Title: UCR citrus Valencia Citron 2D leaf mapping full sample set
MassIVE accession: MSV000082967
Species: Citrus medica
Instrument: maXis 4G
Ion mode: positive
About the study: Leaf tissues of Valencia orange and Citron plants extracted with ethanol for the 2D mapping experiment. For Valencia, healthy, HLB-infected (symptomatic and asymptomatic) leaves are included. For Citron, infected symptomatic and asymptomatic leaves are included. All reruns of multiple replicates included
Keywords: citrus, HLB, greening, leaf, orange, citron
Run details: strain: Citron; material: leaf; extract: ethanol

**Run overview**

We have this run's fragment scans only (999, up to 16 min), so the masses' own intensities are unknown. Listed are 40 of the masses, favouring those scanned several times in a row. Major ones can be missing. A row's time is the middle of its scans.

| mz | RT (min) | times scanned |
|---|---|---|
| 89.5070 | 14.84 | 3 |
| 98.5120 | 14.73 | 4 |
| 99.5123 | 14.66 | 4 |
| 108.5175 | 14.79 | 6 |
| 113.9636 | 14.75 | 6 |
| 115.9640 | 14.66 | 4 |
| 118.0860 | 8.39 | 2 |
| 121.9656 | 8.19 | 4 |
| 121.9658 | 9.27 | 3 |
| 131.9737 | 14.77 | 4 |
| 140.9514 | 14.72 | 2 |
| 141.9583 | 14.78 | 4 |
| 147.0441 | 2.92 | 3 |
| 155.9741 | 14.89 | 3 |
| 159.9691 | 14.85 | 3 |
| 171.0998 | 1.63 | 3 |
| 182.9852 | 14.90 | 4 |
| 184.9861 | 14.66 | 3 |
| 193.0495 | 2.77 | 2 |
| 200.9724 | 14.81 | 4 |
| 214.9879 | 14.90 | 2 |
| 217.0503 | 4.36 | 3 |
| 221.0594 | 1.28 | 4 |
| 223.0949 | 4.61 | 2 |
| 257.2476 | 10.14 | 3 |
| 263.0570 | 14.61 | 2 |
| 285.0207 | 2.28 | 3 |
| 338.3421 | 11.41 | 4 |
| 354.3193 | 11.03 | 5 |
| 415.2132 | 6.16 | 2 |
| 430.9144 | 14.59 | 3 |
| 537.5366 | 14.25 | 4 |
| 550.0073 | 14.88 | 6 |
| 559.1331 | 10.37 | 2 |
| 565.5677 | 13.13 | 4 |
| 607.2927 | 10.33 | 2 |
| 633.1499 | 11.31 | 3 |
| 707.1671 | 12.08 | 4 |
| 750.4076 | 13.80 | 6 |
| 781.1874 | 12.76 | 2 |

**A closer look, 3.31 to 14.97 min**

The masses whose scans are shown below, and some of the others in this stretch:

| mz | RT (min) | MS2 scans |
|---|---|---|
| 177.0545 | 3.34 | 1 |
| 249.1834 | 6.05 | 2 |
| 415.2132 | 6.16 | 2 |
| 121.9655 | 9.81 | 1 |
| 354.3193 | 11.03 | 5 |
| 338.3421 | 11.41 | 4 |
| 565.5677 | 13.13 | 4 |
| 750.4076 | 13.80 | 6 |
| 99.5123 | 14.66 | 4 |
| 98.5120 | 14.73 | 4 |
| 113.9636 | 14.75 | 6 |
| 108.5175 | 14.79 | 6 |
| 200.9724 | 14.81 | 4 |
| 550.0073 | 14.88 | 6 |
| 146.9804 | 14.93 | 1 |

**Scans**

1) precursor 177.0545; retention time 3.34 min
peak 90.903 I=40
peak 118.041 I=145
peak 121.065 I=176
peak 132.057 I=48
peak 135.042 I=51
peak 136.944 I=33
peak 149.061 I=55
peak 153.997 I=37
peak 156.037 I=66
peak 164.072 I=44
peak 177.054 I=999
Likely formula C10H8O3 ([M+H]+, ion C10H9O3+). Confidence 0.96.
Peaks:
- 121.065 C8H9O+ (C2O2 lost)
- 177.054 C10H9O3+ precursor
Candidates for C10H8O3 [M+H]+, with the chance of each:
- herniarin, COc1ccc2ccc(=O)oc2c1: 0.21
- 6-methoxycoumarin, COc1ccc2oc(=O)ccc2c1: 0.06
- 6-methyl-2-oxo-3H-1-benzofuran-7-carbaldehyde, Cc1ccc2c(c1C=O)OC(=O)C2: 0.04
- not listed: 0.69

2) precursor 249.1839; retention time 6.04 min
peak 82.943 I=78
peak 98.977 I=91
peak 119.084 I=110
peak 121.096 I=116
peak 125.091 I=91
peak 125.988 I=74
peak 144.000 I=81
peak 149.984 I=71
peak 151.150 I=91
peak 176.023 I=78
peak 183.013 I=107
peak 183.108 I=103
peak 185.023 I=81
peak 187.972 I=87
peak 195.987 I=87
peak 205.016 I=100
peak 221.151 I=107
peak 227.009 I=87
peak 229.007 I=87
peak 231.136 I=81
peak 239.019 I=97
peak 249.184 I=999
Best ion formula, uncertain: C16H25O2+. The call may need more than this one scan.

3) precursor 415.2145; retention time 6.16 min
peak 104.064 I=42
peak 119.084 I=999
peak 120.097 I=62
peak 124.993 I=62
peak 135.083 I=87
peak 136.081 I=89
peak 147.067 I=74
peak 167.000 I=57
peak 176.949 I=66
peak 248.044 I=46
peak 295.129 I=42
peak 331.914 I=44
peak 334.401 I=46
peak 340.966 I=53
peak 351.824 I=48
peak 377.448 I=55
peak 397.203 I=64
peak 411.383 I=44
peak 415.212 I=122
Likely formula C24H30O6 ([M+H]+, ion C24H31O6+). A better scan would help confirm this. Confidence 0.73.
Peaks:
- 119.084 C9H11+
- 397.203 C24H29O5+ (H2O lost)
- 415.212 C24H31O6+ precursor

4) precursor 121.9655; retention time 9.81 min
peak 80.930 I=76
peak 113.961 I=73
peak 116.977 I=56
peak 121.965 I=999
Likely inorganic or metal-containing ion. A better scan would help confirm this. Confidence 0.75.

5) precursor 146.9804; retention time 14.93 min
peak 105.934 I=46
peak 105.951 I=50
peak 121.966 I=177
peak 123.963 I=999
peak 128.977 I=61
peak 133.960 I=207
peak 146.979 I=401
Likely inorganic or metal-containing ion. Confidence 0.80.

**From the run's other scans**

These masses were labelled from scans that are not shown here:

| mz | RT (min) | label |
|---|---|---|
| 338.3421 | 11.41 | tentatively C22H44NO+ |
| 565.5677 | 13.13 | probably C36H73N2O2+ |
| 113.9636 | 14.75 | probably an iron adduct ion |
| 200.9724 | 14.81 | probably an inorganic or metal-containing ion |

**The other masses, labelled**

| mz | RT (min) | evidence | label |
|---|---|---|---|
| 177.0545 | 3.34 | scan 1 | probably C10H8O3 [M+H]+ |
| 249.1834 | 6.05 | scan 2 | tentatively C16H25O2+ |
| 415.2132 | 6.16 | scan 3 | probably C24H30O6 [M+H]+ |
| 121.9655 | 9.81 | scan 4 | probably an inorganic or metal-containing ion |
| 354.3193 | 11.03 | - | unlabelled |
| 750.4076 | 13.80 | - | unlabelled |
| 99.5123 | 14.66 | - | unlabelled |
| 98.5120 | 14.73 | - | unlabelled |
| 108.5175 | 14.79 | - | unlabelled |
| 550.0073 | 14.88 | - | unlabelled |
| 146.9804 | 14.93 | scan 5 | probably an inorganic or metal-containing ion |